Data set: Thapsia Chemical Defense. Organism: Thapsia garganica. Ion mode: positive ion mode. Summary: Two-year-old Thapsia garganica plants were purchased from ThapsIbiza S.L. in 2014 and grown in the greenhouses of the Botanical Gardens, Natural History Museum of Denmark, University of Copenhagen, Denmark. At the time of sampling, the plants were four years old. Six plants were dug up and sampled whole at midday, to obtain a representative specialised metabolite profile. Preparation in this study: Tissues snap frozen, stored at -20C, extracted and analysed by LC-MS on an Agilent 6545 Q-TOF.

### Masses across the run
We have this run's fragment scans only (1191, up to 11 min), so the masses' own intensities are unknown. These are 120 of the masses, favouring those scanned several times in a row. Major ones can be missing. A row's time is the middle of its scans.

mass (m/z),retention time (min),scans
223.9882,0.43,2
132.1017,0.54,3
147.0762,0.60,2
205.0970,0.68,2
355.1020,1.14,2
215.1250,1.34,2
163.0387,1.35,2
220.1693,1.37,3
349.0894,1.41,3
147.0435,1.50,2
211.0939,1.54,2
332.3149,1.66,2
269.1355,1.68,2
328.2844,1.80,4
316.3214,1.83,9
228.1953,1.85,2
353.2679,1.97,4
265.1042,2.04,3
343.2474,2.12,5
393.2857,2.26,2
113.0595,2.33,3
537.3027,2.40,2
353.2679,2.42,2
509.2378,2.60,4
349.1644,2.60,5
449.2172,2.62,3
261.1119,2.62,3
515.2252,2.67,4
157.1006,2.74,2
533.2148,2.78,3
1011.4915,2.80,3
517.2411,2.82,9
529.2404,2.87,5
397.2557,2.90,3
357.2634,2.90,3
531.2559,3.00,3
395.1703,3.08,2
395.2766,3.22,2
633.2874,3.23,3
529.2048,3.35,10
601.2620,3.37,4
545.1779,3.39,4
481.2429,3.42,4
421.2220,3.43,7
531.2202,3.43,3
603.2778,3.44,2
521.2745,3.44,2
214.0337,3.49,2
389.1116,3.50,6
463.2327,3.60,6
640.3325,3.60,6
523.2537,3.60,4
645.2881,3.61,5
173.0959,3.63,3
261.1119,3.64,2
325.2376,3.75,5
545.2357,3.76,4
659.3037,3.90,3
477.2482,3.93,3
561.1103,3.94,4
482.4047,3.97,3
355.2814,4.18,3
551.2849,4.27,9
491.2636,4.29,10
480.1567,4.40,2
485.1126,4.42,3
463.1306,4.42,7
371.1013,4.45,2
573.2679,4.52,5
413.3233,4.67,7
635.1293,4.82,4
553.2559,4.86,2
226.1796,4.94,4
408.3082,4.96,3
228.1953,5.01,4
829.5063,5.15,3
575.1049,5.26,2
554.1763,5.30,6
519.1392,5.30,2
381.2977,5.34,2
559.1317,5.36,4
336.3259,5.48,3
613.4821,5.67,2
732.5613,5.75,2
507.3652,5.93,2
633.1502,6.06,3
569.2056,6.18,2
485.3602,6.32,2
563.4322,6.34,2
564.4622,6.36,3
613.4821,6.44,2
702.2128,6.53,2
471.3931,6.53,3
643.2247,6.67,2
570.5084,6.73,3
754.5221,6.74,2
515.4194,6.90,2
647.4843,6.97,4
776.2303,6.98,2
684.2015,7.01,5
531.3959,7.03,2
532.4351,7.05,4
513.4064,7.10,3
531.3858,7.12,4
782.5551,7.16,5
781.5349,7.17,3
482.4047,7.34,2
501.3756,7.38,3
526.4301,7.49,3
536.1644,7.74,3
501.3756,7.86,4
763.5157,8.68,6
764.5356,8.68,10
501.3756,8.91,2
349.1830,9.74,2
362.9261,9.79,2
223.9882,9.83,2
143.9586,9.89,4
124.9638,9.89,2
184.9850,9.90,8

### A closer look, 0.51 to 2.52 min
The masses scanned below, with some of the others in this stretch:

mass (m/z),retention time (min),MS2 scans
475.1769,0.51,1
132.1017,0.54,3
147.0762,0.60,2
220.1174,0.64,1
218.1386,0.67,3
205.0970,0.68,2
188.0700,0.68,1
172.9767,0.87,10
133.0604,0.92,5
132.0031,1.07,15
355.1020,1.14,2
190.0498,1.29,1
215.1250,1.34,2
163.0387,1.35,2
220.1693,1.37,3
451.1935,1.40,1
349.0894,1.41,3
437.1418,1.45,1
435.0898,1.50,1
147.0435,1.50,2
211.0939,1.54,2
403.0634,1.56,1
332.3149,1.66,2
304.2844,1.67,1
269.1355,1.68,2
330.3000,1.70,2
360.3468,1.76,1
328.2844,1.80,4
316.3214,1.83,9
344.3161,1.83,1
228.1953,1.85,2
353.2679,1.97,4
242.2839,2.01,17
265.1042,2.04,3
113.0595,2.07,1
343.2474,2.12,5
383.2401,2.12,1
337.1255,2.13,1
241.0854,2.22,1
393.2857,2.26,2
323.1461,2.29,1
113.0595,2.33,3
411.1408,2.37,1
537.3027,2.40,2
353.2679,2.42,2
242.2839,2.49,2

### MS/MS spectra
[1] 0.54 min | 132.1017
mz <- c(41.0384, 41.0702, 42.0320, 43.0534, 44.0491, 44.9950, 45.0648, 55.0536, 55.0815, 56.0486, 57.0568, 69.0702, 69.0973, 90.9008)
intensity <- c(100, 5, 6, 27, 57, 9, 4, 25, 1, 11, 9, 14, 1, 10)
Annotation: Ion C6H14NO2+, likely [M+H]+ of C6H13NO2; structure open. Confidence 0.84.
Possible structures for C6H13NO2 [M+H]+ (probability): Leucine, CC(C)CC(N)C(=O)O, p=14%; Norleucine, CCCCC(N)C(=O)O, p=6%; not listed, p=80%

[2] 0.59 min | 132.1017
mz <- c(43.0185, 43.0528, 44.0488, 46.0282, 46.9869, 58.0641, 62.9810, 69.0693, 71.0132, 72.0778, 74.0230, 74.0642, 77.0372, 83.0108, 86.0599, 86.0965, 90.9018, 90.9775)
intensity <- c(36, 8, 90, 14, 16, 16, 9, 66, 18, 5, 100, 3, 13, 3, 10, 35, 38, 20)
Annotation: Ion C6H14NO2+, likely [M+H]+ of C6H13NO2; structure open. Confidence 0.97.
Possible structures for C6H13NO2 [M+H]+ (probability): Leucine, CC(C)CC(N)C(=O)O, p=17%; Isoleucine, CCC(C)C(N)C(=O)O, p=3%; not listed, p=80%

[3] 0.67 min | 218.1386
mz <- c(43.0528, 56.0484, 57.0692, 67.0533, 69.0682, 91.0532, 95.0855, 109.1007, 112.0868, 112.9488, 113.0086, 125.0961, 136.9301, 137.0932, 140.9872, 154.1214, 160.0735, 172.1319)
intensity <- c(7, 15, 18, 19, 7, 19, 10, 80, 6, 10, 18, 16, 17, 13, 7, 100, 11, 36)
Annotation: Composition C10H20NO4+; not identified further. Confidence 1.00. Class: Carboxylic acids and derivatives.

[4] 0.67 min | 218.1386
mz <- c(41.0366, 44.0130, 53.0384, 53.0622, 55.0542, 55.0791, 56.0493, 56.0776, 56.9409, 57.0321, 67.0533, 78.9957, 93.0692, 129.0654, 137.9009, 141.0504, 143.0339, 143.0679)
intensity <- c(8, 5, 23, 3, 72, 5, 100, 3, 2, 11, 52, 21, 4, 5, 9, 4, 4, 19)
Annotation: Composition C10H20NO4+; not identified further. Confidence 0.98.

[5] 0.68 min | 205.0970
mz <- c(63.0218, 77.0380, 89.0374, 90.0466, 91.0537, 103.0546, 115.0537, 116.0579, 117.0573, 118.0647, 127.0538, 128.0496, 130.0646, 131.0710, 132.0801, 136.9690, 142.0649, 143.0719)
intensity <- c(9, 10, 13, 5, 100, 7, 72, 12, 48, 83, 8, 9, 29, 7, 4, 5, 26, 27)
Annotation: Ion C11H13N2O2+, likely [M+H]+ of C11H12N2O2; structure open. Confidence 0.95.

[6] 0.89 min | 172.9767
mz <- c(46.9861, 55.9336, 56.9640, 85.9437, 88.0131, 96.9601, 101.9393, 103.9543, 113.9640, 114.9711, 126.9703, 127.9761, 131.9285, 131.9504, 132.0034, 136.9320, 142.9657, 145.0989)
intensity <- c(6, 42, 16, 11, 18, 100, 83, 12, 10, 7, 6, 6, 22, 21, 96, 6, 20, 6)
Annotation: Likely inorganic or metal-containing ion. Confidence 0.80.

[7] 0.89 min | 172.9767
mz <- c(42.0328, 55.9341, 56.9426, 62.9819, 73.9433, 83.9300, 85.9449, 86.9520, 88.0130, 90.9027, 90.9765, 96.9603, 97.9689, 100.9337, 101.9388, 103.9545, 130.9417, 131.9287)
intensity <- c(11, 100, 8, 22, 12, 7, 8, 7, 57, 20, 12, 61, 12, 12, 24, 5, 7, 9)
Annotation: Likely inorganic or metal-containing ion. Confidence 0.80.

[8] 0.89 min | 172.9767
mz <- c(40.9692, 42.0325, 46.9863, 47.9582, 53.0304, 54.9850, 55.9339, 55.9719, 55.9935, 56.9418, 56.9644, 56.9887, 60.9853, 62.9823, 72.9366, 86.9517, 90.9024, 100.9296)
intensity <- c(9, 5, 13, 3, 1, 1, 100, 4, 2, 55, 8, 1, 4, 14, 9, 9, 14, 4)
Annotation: Likely inorganic or metal-containing ion. Confidence 0.80.

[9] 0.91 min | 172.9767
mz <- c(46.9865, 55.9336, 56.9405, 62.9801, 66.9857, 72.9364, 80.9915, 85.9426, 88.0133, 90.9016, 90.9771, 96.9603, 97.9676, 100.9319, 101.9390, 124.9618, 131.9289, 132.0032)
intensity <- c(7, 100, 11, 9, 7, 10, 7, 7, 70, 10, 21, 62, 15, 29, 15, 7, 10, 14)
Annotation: Likely inorganic or metal-containing ion. Confidence 0.80.

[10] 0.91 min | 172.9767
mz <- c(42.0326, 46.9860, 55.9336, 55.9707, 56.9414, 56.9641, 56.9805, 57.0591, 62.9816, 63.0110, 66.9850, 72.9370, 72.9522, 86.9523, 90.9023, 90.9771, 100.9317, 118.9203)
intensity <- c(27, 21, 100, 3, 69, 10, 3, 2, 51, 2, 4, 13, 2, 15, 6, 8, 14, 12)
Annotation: Likely inorganic or metal-containing ion. Confidence 0.80.

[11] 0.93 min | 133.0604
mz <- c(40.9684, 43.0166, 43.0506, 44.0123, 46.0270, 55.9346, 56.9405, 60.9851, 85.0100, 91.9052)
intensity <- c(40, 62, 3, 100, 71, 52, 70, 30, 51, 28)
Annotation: Ion C4H9N2O3+, likely [M+H]+ of C4H8N2O3; structure open. Some main peaks are unassigned, so the spectrum may be mixed.

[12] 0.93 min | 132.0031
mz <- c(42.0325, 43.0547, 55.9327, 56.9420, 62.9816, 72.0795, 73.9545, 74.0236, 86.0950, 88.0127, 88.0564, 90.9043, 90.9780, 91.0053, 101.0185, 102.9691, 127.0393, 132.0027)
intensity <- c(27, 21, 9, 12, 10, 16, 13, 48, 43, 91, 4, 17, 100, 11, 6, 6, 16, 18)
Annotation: Probably not a sample metabolite as such: salt cluster ion, C3H4NO2Na2+. This scan alone may not settle the call. Confidence 0.95.

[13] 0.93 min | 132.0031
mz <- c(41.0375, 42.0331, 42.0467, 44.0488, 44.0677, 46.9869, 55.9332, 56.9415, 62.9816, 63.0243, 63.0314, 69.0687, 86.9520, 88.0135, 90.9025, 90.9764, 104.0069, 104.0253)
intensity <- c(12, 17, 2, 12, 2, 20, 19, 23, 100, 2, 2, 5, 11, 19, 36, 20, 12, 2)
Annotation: Likely inorganic or metal-containing ion. Confidence 0.80.

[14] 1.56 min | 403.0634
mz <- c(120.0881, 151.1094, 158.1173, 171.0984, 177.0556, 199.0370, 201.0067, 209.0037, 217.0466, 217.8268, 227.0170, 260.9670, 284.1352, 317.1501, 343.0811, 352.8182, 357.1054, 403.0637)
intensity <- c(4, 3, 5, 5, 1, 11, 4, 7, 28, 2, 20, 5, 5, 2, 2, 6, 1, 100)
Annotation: Ion C17H16NaO10+, likely [M+Na]+ of C17H16O10; structure open. This scan alone may not settle the call. Confidence 0.91.

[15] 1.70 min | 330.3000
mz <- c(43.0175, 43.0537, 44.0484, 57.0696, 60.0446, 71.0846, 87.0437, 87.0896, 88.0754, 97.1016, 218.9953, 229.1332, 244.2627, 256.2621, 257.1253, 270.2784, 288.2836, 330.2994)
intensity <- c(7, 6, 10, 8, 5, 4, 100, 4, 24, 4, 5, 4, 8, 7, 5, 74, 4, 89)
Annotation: Fragments: 270.2784 C17H36NO+, 88.0754 C4H10NO+, 87.0437 C4H7O2+. Composition C19H40NO3+; not identified further. Confidence 0.98.
Possible structures for C19H39NO3 [M+H]+ (probability): CCCCCCCCCCCCCN(CCO)CCOC(C)=O (in silico), p=14%; not listed, p=86%

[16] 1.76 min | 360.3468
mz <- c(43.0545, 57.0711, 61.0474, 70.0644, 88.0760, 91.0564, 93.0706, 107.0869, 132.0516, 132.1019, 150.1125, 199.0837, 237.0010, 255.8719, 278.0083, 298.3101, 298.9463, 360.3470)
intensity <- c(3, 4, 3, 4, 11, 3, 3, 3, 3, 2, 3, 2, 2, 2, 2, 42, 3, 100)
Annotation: Ion formula probably C21H46NO3+. Confidence 0.88.

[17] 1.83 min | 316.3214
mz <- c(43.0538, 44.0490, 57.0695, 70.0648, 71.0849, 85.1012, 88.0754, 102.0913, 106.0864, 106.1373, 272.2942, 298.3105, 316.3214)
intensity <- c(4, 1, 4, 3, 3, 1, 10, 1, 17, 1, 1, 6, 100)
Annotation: Fragments: 298.3105 C19H40NO+, 106.0864 C4H12NO2+, 88.0754 C4H10NO+. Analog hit: Lauryldiethanolamine | CCCCCCCCCCCCN(CCO)CCO | [M+H]+ | delta +42.0470 | +C3H6. 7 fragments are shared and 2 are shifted. So [M+H]+ of C19H41NO2. The scaffold is a hypothesis.

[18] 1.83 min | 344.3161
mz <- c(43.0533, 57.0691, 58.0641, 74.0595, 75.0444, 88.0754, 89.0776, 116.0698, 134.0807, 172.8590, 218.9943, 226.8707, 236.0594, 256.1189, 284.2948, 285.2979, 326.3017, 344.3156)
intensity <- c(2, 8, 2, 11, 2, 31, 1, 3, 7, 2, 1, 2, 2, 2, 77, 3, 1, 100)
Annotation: Fragments: 284.2948 C18H38NO+, 88.0754 C4H10NO+, 74.0595 C3H8NO+. Ion C20H42NO3+, likely [M+H]+ of C20H41NO3; structure open. Confidence 0.91.

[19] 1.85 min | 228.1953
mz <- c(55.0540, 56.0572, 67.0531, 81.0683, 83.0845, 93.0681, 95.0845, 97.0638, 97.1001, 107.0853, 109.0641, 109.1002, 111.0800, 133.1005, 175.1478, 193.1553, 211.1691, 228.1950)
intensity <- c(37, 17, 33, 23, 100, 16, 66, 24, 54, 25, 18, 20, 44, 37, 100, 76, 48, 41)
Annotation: Assigned product ions: 211.1691 C13H23O2+, 175.1478 C13H19+, 111.0800 C7H11O+, 97.1001 C7H13+, 95.0845 C7H11+, 83.0845 C6H11+. Composition C13H26NO2+; not identified further. Confidence 1.00. Class: Fatty Acyls.

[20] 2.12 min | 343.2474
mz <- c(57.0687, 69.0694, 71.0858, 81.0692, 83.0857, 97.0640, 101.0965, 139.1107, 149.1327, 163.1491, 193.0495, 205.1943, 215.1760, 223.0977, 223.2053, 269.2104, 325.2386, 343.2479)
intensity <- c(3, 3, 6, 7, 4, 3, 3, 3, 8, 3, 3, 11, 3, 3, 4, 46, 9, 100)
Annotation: Ion C19H35O5+, likely [M+H]+ of C19H34O5; structure open. Confidence 0.77.
Possible structures for C19H34O5 [M+H]+ (probability): 2-(hydroxymethyl)-1,4-dioxacycloicosane-5,20-dione, O=C1CCCCCCCCCCCCCCC(=O)OC(CO)CO1, p=9%; 3-hydroxy-1,5-dioxacyclohenicosane-6,21-dione, O=C1CCCCCCCCCCCCCCC(=O)OCC(O)CO1, p=5%; not listed, p=86%

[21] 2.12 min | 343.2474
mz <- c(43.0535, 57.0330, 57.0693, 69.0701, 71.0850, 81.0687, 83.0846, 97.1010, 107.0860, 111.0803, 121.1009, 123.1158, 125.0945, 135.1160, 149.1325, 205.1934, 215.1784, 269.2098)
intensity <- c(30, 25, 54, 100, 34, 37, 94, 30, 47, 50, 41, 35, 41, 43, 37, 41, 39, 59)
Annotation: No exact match. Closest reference: MG 16:1 ([M+H-H2O]+ 311.2581), shifted by +31.9898 (+O2). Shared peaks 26, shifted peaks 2. That gives C19H35O5+. The formula is firmer than the structure.

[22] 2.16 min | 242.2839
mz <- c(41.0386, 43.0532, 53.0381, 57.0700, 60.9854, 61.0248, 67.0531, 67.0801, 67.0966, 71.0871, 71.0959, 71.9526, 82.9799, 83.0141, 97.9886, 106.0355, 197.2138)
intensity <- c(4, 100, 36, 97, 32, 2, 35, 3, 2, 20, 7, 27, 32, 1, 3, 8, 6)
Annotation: Peaks explained: 57.0700 C4H9+, 43.0532 C3H7+. Composition C16H36N+; not identified further. Confidence 1.00. Class: Organonitrogen compounds.

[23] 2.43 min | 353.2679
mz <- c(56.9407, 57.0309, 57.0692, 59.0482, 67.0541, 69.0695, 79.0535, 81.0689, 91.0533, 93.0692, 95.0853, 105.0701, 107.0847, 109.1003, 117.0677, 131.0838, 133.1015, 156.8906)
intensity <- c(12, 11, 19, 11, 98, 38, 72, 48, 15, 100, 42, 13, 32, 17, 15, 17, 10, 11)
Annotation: Fragment formulas: 93.0692 C7H9+, 67.0541 C5H7+. Probably MG 18:3, C21H36O4, as [M+H]+. Confidence 0.77.

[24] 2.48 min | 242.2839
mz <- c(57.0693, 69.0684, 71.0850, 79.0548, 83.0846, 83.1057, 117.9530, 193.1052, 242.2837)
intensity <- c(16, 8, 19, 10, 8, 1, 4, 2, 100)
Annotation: Composition C16H36N+; not identified further. Confidence 1.00. Class: Organonitrogen compounds.

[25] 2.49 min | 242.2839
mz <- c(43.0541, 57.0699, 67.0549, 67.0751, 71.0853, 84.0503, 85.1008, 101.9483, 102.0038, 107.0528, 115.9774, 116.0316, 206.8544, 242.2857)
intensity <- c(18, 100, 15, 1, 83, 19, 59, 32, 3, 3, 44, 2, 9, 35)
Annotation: Composition C16H36N+; not identified further. Confidence 1.00. Class: Organonitrogen compounds.

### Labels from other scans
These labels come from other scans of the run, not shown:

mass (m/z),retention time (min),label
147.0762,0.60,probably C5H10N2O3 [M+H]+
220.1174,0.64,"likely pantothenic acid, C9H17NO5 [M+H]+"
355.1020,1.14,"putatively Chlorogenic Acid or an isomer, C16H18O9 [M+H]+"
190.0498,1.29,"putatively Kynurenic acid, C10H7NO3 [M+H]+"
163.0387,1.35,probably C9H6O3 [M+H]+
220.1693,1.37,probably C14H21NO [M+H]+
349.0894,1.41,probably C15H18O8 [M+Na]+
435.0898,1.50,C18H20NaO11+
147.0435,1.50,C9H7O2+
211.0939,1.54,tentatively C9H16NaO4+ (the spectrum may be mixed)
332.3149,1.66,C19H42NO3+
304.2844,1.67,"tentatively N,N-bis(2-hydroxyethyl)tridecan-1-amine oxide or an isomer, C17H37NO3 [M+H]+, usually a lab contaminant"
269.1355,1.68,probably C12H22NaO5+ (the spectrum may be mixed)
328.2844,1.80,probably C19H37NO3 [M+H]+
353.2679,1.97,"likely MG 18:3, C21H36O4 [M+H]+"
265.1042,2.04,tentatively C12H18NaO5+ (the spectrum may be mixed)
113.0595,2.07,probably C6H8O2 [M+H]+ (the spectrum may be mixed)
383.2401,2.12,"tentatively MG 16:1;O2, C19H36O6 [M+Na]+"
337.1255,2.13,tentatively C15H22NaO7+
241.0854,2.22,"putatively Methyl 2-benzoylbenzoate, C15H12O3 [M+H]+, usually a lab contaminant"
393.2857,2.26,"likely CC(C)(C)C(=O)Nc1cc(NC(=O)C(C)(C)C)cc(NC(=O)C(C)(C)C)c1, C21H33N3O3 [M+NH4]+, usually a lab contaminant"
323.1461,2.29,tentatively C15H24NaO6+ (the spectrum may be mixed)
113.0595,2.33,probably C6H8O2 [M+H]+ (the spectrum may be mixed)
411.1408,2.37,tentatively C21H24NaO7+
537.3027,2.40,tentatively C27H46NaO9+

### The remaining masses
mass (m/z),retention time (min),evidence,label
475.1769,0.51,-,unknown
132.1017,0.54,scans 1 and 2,probably C6H13NO2 [M+H]+
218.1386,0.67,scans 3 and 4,C10H20NO4+
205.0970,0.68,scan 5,probably C11H12N2O2 [M+H]+
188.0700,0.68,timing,probably [M+H-NH3]+ of the molecule that gives 205.0970 (C11H12N2O2)
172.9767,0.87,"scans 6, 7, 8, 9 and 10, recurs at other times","probably an inorganic or metal-containing ion (perhaps background, or a peak's tail)"
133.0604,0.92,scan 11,probably C4H8N2O3 [M+H]+ (the spectrum may be mixed)
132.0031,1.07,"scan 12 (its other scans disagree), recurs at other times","probably a salt cluster ion (perhaps background, or a peak's tail)"
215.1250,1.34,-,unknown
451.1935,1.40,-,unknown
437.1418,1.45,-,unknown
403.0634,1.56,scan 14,probably C17H16O10 [M+Na]+
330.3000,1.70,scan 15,C19H40NO3+
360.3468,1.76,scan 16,tentatively C21H46NO3+
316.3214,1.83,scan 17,probably C19H41NO2 [M+H]+
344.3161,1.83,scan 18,probably C20H41NO3 [M+H]+
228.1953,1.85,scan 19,C13H26NO2+
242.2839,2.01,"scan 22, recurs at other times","C16H36N+ (perhaps background, or a peak's tail)"
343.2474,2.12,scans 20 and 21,probably C19H34O5 [M+H]+
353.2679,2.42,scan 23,"likely MG 18:3, C21H36O4 [M+H]+"
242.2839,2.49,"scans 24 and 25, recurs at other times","C16H36N+ (perhaps background, or a peak's tail)"

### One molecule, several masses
- At 0.68 min, 2 masses probably come from one molecule, C11H12N2O2: 205.0970 [M+H]+ and 188.0700 [M+H-NH3]+.